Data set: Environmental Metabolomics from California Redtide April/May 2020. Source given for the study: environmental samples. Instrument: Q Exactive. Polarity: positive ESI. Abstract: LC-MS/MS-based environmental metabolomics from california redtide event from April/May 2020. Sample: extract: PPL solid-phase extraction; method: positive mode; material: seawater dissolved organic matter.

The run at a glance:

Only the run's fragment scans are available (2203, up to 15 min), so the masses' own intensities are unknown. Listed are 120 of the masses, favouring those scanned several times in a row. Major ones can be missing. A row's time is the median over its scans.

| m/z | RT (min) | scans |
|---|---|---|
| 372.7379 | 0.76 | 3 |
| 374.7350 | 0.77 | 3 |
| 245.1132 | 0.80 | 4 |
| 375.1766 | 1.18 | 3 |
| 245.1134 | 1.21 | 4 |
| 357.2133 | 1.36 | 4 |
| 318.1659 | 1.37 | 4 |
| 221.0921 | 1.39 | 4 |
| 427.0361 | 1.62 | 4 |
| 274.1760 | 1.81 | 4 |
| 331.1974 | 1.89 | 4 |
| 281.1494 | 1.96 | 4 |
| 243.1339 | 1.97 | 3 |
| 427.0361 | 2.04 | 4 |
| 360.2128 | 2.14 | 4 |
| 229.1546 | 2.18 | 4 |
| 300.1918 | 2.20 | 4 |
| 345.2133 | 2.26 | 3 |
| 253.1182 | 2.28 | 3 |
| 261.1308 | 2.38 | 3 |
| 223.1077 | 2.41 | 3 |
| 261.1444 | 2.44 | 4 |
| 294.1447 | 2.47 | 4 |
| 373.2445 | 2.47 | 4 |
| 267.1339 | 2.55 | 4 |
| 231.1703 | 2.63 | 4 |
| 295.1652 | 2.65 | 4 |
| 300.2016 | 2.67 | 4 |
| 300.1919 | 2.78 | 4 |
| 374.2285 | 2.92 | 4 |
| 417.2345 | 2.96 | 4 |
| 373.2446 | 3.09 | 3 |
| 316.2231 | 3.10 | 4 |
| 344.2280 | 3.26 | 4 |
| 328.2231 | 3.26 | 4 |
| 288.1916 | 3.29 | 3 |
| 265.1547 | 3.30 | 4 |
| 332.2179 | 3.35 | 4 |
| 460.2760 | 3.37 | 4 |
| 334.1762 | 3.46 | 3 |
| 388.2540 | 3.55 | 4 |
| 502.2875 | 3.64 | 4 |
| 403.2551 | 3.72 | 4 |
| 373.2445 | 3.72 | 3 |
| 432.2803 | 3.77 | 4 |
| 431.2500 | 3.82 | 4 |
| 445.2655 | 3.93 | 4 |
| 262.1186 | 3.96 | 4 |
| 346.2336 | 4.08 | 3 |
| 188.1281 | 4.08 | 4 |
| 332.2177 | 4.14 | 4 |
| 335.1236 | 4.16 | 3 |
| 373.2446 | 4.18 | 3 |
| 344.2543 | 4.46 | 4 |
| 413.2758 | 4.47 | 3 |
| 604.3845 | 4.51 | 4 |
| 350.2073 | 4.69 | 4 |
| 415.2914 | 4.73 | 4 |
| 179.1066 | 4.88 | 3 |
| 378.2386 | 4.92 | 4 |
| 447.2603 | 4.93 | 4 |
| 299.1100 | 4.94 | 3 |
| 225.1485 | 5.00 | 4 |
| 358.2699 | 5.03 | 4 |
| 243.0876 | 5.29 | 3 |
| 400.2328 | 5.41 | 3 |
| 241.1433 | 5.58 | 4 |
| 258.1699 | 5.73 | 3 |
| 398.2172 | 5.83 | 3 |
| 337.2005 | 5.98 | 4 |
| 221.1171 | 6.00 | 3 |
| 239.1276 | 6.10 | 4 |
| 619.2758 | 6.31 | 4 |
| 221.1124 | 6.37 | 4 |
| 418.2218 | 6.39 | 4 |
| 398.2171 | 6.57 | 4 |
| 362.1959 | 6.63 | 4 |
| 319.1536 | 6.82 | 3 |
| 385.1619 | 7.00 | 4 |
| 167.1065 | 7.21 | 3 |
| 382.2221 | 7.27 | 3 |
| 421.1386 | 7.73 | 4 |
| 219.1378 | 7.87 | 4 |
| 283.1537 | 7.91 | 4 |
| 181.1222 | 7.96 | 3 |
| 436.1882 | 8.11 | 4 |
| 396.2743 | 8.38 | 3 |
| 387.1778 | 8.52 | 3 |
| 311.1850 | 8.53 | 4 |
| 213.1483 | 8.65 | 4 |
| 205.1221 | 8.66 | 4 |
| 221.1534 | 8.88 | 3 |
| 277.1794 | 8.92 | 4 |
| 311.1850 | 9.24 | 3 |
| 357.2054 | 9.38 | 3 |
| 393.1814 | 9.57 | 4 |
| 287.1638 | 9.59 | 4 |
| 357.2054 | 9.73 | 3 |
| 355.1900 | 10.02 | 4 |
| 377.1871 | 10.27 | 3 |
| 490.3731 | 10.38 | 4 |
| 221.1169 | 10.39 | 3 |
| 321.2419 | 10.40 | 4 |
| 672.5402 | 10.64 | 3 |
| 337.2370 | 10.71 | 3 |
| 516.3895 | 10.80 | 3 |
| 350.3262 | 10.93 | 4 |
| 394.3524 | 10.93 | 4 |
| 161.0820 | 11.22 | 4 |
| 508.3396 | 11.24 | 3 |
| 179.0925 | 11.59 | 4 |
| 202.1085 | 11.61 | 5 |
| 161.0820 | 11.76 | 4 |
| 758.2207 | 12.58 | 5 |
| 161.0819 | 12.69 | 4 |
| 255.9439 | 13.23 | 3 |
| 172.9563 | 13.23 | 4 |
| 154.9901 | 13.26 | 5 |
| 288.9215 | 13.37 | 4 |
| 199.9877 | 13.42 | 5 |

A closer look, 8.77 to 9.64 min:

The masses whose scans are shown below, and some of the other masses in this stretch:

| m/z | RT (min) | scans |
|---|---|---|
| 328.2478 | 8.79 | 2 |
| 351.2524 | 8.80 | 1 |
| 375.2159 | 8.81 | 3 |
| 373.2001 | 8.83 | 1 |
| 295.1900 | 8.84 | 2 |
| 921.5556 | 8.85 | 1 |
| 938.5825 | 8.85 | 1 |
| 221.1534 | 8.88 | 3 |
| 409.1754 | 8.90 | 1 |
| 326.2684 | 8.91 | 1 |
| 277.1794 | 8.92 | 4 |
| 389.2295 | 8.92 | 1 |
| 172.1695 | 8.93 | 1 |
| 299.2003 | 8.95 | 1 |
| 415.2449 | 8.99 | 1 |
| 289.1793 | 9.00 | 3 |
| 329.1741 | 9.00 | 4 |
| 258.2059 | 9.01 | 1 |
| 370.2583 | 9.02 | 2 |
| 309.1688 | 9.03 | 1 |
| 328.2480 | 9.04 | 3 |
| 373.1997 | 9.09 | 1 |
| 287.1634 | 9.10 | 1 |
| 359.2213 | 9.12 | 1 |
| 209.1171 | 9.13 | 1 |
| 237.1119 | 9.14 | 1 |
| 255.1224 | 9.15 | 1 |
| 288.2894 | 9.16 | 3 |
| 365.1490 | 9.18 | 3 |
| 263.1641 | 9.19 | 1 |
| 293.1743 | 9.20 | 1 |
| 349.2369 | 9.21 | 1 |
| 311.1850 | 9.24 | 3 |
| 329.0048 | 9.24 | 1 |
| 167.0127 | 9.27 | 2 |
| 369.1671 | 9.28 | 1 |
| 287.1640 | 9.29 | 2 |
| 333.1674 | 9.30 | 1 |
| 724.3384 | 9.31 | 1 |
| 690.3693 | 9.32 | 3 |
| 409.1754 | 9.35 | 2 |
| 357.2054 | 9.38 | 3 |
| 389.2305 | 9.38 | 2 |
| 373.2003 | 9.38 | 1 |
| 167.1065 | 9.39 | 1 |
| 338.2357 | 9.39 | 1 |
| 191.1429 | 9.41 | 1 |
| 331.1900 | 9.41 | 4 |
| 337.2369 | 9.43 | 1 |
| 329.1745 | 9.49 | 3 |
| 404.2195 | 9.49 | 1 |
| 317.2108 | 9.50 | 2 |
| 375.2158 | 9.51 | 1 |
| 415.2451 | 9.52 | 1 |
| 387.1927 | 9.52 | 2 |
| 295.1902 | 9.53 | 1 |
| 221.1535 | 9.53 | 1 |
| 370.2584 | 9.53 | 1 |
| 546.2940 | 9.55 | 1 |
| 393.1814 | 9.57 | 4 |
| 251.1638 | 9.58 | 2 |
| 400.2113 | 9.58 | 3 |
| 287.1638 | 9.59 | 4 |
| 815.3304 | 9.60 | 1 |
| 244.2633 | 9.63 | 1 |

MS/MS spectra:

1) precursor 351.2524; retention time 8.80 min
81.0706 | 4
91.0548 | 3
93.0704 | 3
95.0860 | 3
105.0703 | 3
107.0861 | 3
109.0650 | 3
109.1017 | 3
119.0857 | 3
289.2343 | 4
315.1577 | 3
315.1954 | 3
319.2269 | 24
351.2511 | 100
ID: Mass differences fit CH4O to 319.2269. Ranked ion formulas (unconfirmed): C21H35O4+, score 0.83. Assuming C21H35O4+: fragments: 319.2269 C20H31O3+, 119.0857 C9H11+, 109.1017 C8H13+, 109.0650 C7H9O+, 107.0861 C8H11+, 105.0703 C8H9+, 95.0860 C7H11+, 93.0704 C7H9+, 91.0548 C7H7+, 81.0706 C6H9+. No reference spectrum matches. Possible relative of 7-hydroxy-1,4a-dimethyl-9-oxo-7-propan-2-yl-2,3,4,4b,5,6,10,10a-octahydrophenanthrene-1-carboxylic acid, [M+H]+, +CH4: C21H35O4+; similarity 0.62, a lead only.

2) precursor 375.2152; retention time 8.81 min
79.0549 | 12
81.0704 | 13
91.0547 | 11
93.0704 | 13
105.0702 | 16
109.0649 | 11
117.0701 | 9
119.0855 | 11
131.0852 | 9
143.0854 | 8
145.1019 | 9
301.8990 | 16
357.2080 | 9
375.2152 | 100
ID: Composition C22H31O5+; not identified further. Confidence 1.00.
Peak assignments: 79.0549 C6H7+; 81.0704 C6H9+; 91.0547 C7H7+; 93.0704 C7H9+; 105.0702 C8H9+; 109.0649 C7H9O+; 117.0701 C9H9+; 119.0855 C9H11+; 131.0852 C10H11+; 143.0854 C11H11+; 145.1019 C11H13+; 375.2152 precursor

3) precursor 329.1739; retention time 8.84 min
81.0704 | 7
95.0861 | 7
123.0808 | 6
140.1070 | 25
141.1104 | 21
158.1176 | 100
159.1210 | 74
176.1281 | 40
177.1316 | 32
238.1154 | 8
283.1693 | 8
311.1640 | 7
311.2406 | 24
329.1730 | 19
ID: Ion formula probably C20H25O4+. This scan alone may not settle the call. Much of the strong signal is not assigned to this ion.

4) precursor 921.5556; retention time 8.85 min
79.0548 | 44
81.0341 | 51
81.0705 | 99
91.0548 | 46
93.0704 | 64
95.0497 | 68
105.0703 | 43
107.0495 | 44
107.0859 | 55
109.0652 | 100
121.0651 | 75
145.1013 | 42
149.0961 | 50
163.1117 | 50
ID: Ion formula probably C50H81O15+. Confidence 0.55.
Peak assignments: 79.0548 C6H7+; 81.0341 C5H5O+; 81.0705 C6H9+; 91.0548 C7H7+; 93.0704 C7H9+; 95.0497 C6H7O+; 105.0703 C8H9+; 107.0495 C7H7O+; 107.0859 C8H11+; 109.0652 C7H9O+; 121.0651 C8H9O+; 145.1013 C11H13+; 149.0961 C10H13O+; 163.1117 C11H15O+

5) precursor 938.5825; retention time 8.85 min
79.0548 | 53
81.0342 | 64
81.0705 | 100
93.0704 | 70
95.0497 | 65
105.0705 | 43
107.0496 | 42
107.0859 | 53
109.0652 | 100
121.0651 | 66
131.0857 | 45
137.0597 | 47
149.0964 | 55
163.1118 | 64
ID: Ion C50H84NO15+, likely [M+NH4]+ of C50H80O15; structure open. Confidence 0.82.
Peak assignments: 79.0548 C6H7+; 81.0342 C5H5O+; 81.0705 C6H9+; 93.0704 C7H9+; 95.0497 C6H7O+; 105.0705 C8H9+; 107.0496 C7H7O+; 107.0859 C8H11+; 109.0652 C7H9O+; 121.0651 C8H9O+; 131.0857 C10H11+; 137.0597 C8H9O2+; 149.0964 C10H13O+; 163.1118 C11H15O+

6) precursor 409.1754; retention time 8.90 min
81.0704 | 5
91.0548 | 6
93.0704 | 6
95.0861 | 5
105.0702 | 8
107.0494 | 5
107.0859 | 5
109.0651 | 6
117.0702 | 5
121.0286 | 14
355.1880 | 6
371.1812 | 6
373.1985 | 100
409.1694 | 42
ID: Ion formula probably C20H31ClNaO5+. Confidence 0.65.
Peak assignments: 81.0704 C6H9+; 91.0548 C7H7+; 93.0704 C7H9+; 95.0861 C7H11+; 105.0702 C8H9+; 107.0494 C7H7O+; 107.0859 C8H11+; 109.0651 C7H9O+; 117.0702 C9H9+; 121.0286 C7H5O2+; 373.1985 C20H30NaO5+ loss of HCl

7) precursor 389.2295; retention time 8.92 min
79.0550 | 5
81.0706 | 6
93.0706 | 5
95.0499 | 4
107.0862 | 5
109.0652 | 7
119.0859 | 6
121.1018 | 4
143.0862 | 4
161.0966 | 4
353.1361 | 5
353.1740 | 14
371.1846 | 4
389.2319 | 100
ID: Ion formula probably C21H34NaO5+. This ion alone may not settle the call. Confidence 0.82.
Peak assignments: 79.0550 C6H7+; 81.0706 C6H9+; 93.0706 C7H9+; 95.0499 C6H7O+; 107.0862 C8H11+; 109.0652 C7H9O+; 119.0859 C9H11+; 121.1018 C9H13+; 143.0862 C11H11+; 161.0966 C11H13O+; 389.2319 precursor

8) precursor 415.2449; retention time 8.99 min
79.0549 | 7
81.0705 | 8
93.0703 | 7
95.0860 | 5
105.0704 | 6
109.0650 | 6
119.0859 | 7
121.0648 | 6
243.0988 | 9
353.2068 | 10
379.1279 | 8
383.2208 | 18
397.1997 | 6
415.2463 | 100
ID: Ion C23H36NaO5+, likely [M+Na]+ of C23H36O5; structure open. Confidence 0.76.
Peak assignments: 79.0549 C6H7+; 81.0705 C6H9+; 93.0703 C7H9+; 95.0860 C7H11+; 105.0704 C8H9+; 109.0650 C7H9O+; 119.0859 C9H11+; 121.0648 C8H9O+; 243.0988 C13H16NaO3+ loss of C10H20O2; 383.2208 C22H32NaO4+ loss of CH4O; 415.2463 precursor

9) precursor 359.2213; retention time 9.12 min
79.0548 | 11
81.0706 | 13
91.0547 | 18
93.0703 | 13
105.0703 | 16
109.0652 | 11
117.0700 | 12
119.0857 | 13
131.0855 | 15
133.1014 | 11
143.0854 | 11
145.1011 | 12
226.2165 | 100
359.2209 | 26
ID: Composition C22H31O4+; not identified further. Confidence 1.00.
Peak assignments: 79.0548 C6H7+; 81.0706 C6H9+; 91.0547 C7H7+; 93.0703 C7H9+; 105.0703 C8H9+; 109.0652 C7H9O+; 117.0700 C9H9+; 119.0857 C9H11+; 131.0855 C10H11+; 133.1014 C10H13+; 143.0854 C11H11+; 145.1011 C11H13+; 359.2209 precursor

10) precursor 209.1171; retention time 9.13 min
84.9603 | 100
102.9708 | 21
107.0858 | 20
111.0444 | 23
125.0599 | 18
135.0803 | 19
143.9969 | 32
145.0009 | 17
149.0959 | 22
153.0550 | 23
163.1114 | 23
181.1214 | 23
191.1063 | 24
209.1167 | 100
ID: Composition C12H17O3+; not identified further. Confidence 0.99.
Peak assignments: 107.0858 C8H11+ loss of C4H6O3; 111.0444 C6H7O2+ loss of C6H10O; 125.0599 C7H9O2+ loss of C5H8O; 135.0803 C9H11O+ loss of C3H6O2; 149.0959 C10H13O+ loss of C2H4O2; 153.0550 C8H9O3+ loss of C4H8; 163.1114 C11H15O+ loss of CH2O2; 191.1063 C12H15O2+ loss of H2O; 209.1167 precursor

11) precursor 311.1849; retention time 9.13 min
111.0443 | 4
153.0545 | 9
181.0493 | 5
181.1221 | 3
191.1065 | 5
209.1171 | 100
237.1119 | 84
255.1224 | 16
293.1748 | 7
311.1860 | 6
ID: Ion C17H27O5+, likely [M+H]+ of C17H26O5; structure open. Confidence 0.83.
Peak assignments: 111.0443 C6H7O2+; 153.0545 C8H9O3+ loss of C9H18O2; 181.0493 C9H9O4+ loss of C8H18O; 191.1065 C12H15O2+ loss of C5H12O3; 209.1171 C12H17O3+ loss of C5H10O2; 237.1119 C13H17O4+ loss of C4H10O; 255.1224 C13H19O5+ loss of C4H8; 293.1748 C17H25O4+ loss of H2O; 311.1860 precursor

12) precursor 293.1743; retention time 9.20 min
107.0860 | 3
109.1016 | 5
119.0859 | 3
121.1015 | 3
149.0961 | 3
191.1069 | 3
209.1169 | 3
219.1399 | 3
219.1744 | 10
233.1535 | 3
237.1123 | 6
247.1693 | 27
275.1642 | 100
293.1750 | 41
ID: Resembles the [M+H]+ spectrum of Terrecyclic Acid (C=C1C(=O)CC2C3CCC(C(=O)O)C12CC3(C)C, m/z 249.1485); the precursor differs by +C2H4O. So [M+H]+ of C17H24O4. The scaffold is a hypothesis.
Peak assignments: 107.0860 C8H11+ loss of C9H14O4; 119.0859 C9H11+ loss of C8H14O4; 121.1015 C9H13+ loss of C8H12O4; 149.0961 C10H13O+ loss of C7H12O3; 191.1069 C12H15O2+ loss of C5H10O2; 209.1169 C12H17O3+ loss of C5H8O; 219.1744 C15H23O+ loss of C2H2O3; 233.1535 C15H21O2+ loss of C2H4O2; 237.1123 C13H17O4+ loss of C4H8; 247.1693 C16H23O2+ loss of CH2O2; 275.1642 C17H23O3+ loss of H2O; 293.1750 precursor

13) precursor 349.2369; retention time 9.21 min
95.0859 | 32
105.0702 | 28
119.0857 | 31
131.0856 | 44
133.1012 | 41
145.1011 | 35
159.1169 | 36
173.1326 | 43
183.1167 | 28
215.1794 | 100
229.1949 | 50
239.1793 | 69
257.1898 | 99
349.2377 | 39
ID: Composition C21H33O4+; not identified further. Confidence 1.00.
Peak assignments: 95.0859 C7H11+; 105.0702 C8H9+; 119.0857 C9H11+; 131.0856 C10H11+; 133.1012 C10H13+; 145.1011 C11H13+; 159.1169 C12H15+ loss of C9H18O4; 173.1326 C13H17+ loss of C8H16O4; 183.1167 C14H15+; 215.1794 C16H23+ loss of C5H10O4; 229.1949 C17H25+ loss of C4H8O4; 239.1793 C18H23+; 257.1898 C18H25O+ loss of C3H8O3; 349.2377 precursor

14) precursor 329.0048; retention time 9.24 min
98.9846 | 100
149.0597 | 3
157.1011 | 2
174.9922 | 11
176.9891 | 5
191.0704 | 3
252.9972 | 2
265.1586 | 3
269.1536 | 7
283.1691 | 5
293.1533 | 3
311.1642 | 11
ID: Ranked ion formulas (unconfirmed): C12H10O9P+, score 0.29. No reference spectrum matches.

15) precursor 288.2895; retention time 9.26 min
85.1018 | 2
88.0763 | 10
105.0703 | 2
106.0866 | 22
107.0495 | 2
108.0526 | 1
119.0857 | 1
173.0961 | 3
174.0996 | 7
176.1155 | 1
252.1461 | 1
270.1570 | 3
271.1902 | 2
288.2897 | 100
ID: Composition C17H38NO2+; not identified further. Confidence 0.99.
Peak assignments: 85.1018 C6H13+; 88.0763 C4H10NO+; 106.0866 C4H12NO2+ loss of C13H26; 288.2897 precursor

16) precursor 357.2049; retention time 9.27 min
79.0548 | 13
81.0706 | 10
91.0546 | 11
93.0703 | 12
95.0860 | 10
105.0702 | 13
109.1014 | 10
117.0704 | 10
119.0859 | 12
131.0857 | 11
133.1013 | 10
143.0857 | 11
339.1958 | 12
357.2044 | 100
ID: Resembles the [M+H]+ spectrum of Plomestane (C#CCC12CCC(=O)C=C1CCC1C3CCC(=O)C3(C)CCC12, m/z 311.2006); the precursor differs by +CH2O2. Formula C22H28O4, [M+H]+. The scaffold is a hypothesis.
Peak assignments: 79.0548 C6H7+; 81.0706 C6H9+; 91.0546 C7H7+; 93.0703 C7H9+; 95.0860 C7H11+; 105.0702 C8H9+; 117.0704 C9H9+; 119.0859 C9H11+; 131.0857 C10H11+; 133.1013 C10H13+; 143.0857 C11H11+; 339.1958 C22H27O3+ loss of H2O; 357.2044 precursor

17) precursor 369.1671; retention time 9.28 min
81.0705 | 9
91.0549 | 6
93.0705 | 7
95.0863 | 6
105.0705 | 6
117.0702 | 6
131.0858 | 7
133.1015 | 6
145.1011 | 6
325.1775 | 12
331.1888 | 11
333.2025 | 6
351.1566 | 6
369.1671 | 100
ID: Ion C20H26NaO5+, likely [M+Na]+ of C20H26O5; structure open. Confidence 0.99.
Peak assignments: 81.0705 C6H9+; 91.0549 C7H7+; 93.0705 C7H9+; 95.0863 C7H11+; 105.0705 C8H9+; 117.0702 C9H9+; 131.0858 C10H11+; 133.1015 C10H13+; 145.1011 C11H13+; 325.1775 C19H26NaO3+ loss of CO2; 351.1566 C20H24NaO4+ loss of H2O; 369.1671 precursor

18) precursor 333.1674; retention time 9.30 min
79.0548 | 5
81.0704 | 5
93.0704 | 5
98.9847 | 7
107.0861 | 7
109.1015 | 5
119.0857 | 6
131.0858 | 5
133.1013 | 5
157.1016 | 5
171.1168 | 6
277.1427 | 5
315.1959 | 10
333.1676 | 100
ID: Appears at about the same time as scan 11, and together they fit one molecule, C17H26O5, as [M+H]+ there and [M+Na]+ here. So this ion is probably C17H26NaO5+.
Peak assignments: 79.0548 C6H7+; 81.0704 C6H9+; 93.0704 C7H9+; 107.0861 C8H11+; 109.1015 C8H13+; 119.0857 C9H11+; 131.0858 C10H11+; 133.1013 C10H13+; 157.1016 C12H13+; 171.1168 C13H15+; 333.1676 precursor

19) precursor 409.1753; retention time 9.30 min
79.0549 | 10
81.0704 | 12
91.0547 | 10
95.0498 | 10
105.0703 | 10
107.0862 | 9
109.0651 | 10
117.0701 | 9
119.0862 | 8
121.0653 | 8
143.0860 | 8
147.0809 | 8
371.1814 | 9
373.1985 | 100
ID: Mass differences fit HCl to 373.1985. Low-mass fragments fit 143.0860 C11H11+, 121.0653 C8H9O+, 119.0862 C9H11+, 117.0701 C9H9+, 109.0651 C7H9O+, 107.0862 C8H11+, 105.0703 C8H9+, 95.0498 C6H7O+, 91.0547 C7H7+, 81.0704 C6H9+, 79.0549 C6H7+. Formula: undetermined. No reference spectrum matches.

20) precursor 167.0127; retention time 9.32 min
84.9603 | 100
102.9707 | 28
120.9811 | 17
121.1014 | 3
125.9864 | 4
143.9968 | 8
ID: Likely inorganic or metal-containing ion. Confidence 0.80.

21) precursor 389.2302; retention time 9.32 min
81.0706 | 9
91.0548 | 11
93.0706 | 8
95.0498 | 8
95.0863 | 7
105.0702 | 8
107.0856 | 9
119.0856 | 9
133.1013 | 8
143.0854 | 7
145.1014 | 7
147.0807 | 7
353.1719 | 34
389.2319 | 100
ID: Low-mass fragments fit 145.1014 C11H13+, 143.0854 C11H11+, 133.1013 C10H13+, 119.0856 C9H11+, 107.0856 C8H11+, 105.0702 C8H9+, 95.0498 C6H7O+, 91.0548 C7H7+, 81.0706 C6H9+. Possible markers: 91.0548 (benzyl or tropylium). Formula: undetermined. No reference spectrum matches.

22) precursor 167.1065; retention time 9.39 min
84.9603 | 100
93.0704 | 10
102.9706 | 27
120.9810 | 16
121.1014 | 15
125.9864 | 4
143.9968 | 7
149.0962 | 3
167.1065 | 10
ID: Ion formula probably C10H15O2+. Much of the strong signal is not assigned to this ion.

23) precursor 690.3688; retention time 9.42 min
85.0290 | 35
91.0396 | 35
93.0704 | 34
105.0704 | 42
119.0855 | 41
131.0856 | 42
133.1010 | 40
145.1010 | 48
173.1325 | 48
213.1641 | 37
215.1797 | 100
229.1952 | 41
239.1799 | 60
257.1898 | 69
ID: Ion formula probably C33H56NO14+.
Peak assignments: 85.0290 C4H5O2+; 91.0396 C3H7O3+; 93.0704 C7H9+; 105.0704 C8H9+; 119.0855 C9H11+; 131.0856 C10H11+; 133.1010 C10H13+; 145.1010 C11H13+; 173.1325 C13H17+; 213.1641 C16H21+; 215.1797 C16H23+; 229.1952 C17H25+; 239.1799 C18H23+; 257.1898 C18H25O+

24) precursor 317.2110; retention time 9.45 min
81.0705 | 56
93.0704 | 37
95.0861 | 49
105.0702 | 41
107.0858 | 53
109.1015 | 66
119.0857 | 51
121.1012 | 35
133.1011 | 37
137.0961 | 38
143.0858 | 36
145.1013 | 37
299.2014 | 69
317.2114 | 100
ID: Ion C20H29O3+, likely [M+H]+ of C20H28O3; structure open. Confidence 0.85.
Peak assignments: 81.0705 C6H9+; 93.0704 C7H9+; 95.0861 C7H11+; 105.0702 C8H9+; 107.0858 C8H11+; 109.1015 C8H13+; 119.0857 C9H11+ loss of C11H18O3; 121.1012 C9H13+ loss of C11H16O3; 133.1011 C10H13+ loss of C10H16O3; 137.0961 C9H13O+ loss of C11H16O2; 143.0858 C11H11+ loss of C9H18O3; 145.1013 C11H13+ loss of C9H16O3; 299.2014 C20H27O2+ loss of H2O; 317.2114 precursor
Structure candidates for C20H28O3 [M+H]+, most likely first: hydroxyretinoate, CC(C=CC1=C(C)C(O)CCC1(C)C)=CC=CC(C)=CC(=O)O: 0.32; CCC=CCC=CC=CC=CC1OC(=O)CCCC=CCC1O: 0.05; 5,6-epoxyretinoate, CC(C=CC12OC1(C)CCCC2(C)C)=CC=CC(C)=CC(=O)O: 0.05; Crassumolide A, C=C1C(=O)OC2CC(C)=CC(O)CC(C)=CCCC(C)=CCC12: 0.03; none of these: 0.55

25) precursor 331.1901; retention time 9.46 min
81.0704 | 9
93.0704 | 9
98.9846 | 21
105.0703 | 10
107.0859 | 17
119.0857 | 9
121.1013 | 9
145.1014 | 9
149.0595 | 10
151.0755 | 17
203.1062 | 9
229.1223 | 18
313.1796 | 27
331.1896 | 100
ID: Composition C20H27O4+; not identified further. Confidence 1.00.
Peak assignments: 81.0704 C6H9+; 93.0704 C7H9+; 105.0703 C8H9+; 107.0859 C8H11+; 119.0857 C9H11+; 121.1013 C9H13+; 145.1014 C11H13+ loss of C9H14O4; 149.0595 C9H9O2+ loss of C11H18O2; 151.0755 C9H11O2+ loss of C11H16O2; 203.1062 C13H15O2+ loss of C7H12O2; 229.1223 C15H17O2+ loss of C5H10O2; 313.1796 C20H25O3+ loss of H2O; 331.1896 precursor

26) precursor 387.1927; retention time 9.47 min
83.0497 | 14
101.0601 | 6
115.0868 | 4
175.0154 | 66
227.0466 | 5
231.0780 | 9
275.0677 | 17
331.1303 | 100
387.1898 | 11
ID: Ion formula probably C21H27N2O5+. Confidence 0.75.
Peak assignments: 83.0497 C5H7O+; 101.0601 C5H9O2+; 331.1303 C17H19N2O5+ loss of C4H8; 387.1898 precursor

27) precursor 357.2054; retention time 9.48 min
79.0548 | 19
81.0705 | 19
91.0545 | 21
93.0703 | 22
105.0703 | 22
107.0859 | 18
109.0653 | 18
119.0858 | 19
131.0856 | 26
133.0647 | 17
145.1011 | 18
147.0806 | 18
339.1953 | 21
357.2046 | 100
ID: Composition C22H29O4+; not identified further. Confidence 1.00.
Peak assignments: 79.0548 C6H7+; 81.0705 C6H9+; 91.0545 C7H7+; 93.0703 C7H9+; 105.0703 C8H9+; 107.0859 C8H11+; 109.0653 C7H9O+; 119.0858 C9H11+; 131.0856 C10H11+; 133.0647 C9H9O+; 145.1011 C11H13+; 147.0806 C10H11O+; 339.1953 C22H27O3+ loss of H2O; 357.2046 precursor

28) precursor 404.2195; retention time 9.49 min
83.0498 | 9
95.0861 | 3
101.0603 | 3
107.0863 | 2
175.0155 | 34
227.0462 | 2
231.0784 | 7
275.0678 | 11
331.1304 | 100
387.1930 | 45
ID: Likely metal adduct ion. Confidence 0.57.

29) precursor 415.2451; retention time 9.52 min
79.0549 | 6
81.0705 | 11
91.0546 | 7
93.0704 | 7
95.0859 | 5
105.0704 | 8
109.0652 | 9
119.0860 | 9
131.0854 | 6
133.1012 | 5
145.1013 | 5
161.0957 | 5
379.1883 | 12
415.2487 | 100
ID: Low-mass fragments fit 145.1013 C11H13+, 133.1012 C10H13+, 131.0854 C10H11+, 119.0860 C9H11+, 109.0652 C7H9O+, 105.0704 C8H9+, 95.0859 C7H11+, 93.0704 C7H9+, 91.0546 C7H7+, 81.0705 C6H9+, 79.0549 C6H7+. Possible markers: 91.0546 (benzyl or tropylium). Formula: undetermined. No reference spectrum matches.

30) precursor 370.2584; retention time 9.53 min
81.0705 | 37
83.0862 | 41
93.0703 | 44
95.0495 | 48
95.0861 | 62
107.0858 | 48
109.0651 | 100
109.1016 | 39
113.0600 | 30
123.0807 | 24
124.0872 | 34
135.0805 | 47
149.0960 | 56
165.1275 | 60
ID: Composition C20H36NO5+; not identified further. Confidence 1.00.
Peak assignments: 81.0705 C6H9+; 83.0862 C6H11+; 93.0703 C7H9+; 95.0495 C6H7O+; 95.0861 C7H11+; 107.0858 C8H11+; 109.0651 C7H9O+; 109.1016 C8H13+; 113.0600 C6H9O2+; 123.0807 C8H11O+; 135.0805 C9H11O+; 149.0960 C10H13O+; 165.1275 C11H17O+

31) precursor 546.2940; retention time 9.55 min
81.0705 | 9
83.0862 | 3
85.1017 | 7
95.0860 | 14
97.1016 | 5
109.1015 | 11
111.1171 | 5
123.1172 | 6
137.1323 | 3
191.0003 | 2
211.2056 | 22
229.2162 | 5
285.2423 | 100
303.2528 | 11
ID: A weak lead: SQMG 14:0, C23H44O11S, [M+NH4]+. Confidence 0.67.
Peak assignments: 81.0705 C6H9+; 85.1017 C6H13+; 95.0860 C7H11+; 97.1016 C7H13+; 109.1015 C8H13+; 111.1171 C8H15+; 123.1172 C9H15+; 211.2056 C14H27O+; 229.2162 C14H29O2+; 285.2423 C17H33O3+; 303.2528 C17H35O4+

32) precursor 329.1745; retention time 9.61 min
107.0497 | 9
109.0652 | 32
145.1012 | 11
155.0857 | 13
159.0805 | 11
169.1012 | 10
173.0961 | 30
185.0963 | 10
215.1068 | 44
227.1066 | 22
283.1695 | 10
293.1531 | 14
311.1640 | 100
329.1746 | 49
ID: Composition C20H25O4+; not identified further. Confidence 1.00.
Peak assignments: 107.0497 C7H7O+; 109.0652 C7H9O+; 145.1012 C11H13+ loss of C9H12O4; 155.0857 C12H11+ loss of C8H14O4; 159.0805 C11H11O+ loss of C9H14O3; 169.1012 C13H13+ loss of C7H12O4; 173.0961 C12H13O+ loss of C8H12O3; 185.0963 C13H13O+ loss of C7H12O3; 215.1068 C14H15O2+ loss of C6H10O2; 227.1066 C15H15O2+ loss of C5H10O2; 283.1695 C19H23O2+ loss of CH2O2; 293.1531 C20H21O2+ loss of 2 H2O; 311.1640 C20H23O3+ loss of H2O; 329.1746 precursor

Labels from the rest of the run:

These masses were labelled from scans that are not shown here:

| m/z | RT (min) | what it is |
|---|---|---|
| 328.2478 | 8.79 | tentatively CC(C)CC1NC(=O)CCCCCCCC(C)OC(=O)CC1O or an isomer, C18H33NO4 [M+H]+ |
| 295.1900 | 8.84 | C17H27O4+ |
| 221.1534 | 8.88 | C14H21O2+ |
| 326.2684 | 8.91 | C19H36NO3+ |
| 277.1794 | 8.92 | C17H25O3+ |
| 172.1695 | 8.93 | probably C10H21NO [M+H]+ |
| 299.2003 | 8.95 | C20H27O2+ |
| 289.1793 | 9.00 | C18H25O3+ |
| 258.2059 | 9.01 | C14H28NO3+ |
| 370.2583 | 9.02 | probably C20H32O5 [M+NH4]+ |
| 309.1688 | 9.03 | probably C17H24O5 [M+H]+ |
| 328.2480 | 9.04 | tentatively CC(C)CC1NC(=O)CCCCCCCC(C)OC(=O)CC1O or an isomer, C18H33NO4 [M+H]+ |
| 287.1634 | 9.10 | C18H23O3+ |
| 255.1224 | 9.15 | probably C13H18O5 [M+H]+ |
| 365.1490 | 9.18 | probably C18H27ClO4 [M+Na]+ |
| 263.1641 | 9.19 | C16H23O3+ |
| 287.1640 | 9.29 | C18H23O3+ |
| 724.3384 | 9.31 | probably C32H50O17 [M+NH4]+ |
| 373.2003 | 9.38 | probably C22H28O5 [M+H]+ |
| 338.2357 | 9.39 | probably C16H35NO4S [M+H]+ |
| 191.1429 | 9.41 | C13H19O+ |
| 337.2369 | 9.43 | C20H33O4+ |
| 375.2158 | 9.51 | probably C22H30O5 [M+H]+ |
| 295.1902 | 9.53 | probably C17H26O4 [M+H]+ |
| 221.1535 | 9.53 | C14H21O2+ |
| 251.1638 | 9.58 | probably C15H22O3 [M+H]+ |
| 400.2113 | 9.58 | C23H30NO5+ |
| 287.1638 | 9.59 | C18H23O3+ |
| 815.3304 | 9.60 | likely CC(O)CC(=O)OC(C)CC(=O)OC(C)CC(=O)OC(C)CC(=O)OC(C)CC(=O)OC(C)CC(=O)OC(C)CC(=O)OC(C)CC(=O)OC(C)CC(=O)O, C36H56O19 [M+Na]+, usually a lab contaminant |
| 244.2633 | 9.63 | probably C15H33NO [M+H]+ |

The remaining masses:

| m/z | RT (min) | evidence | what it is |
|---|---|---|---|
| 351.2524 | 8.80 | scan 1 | unknown |
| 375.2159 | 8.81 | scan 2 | C22H31O5+ |
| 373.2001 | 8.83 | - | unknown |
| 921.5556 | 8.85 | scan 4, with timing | probably [M+H]+ of the molecule that gives 938.5825 (C50H80O15) |
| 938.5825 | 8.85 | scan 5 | probably C50H80O15 [M+NH4]+ |
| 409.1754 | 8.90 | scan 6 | tentatively C20H31ClNaO5+ |
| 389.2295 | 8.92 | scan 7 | tentatively C21H34NaO5+ |
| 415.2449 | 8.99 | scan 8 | probably C23H36O5 [M+Na]+ |
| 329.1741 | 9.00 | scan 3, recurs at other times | tentatively C20H25O4+ (the spectrum may be mixed) (perhaps background, or a peak's tail) |
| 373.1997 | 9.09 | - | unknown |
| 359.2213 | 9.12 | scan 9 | C22H31O4+ |
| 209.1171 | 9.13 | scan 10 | C12H17O3+ |
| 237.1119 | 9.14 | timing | probably [M+H-H2O]+ of the molecule that gives 255.1224 (C13H18O5) |
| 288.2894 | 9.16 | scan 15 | C17H38NO2+ |
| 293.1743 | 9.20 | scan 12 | probably C17H24O4 [M+H]+ |
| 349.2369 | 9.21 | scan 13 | C21H33O4+ |
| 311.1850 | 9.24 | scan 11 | probably C17H26O5 [M+H]+ |
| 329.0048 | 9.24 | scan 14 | unknown |
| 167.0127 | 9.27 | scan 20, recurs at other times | probably an inorganic or metal-containing ion (perhaps background, or a peak's tail) |
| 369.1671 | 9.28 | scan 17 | probably C20H26O5 [M+Na]+ |
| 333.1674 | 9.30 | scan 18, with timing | probably [M+Na]+ of the molecule that gives 311.1850 (C17H26O5) |
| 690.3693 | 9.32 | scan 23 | tentatively C33H56NO14+ |
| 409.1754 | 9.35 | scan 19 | unknown |
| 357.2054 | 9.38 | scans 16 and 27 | probably C22H28O4 [M+H]+ |
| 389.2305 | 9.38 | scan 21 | unknown |
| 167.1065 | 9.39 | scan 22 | tentatively C10H15O2+ (the spectrum may be mixed) |
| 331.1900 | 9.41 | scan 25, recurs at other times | C20H27O4+ (perhaps background, or a peak's tail) |
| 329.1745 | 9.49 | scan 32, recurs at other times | C20H25O4+ (perhaps background, or a peak's tail) |
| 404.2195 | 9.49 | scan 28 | probably a metal adduct ion |
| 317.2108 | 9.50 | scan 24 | probably C20H28O3 [M+H]+ |
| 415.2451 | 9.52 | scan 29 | unknown |
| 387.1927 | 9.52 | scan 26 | tentatively C21H27N2O5+ |
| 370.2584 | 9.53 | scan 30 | C20H36NO5+ |
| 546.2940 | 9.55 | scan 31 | tentatively SQMG 14:0, C23H44O11S [M+NH4]+ |
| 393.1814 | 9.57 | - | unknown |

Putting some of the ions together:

- At 8.85 min, 2 masses probably come from one molecule, C50H80O15: 938.5825 [M+NH4]+ and 921.5556 [M+H]+.
- At 9.15 min, 2 masses probably come from one molecule, C13H18O5: 255.1224 [M+H]+ and 237.1119 [M+H-H2O]+.
- At 9.24 min, 2 masses probably come from one molecule, C17H26O5: 311.1850 [M+H]+ and 333.1674 [M+Na]+.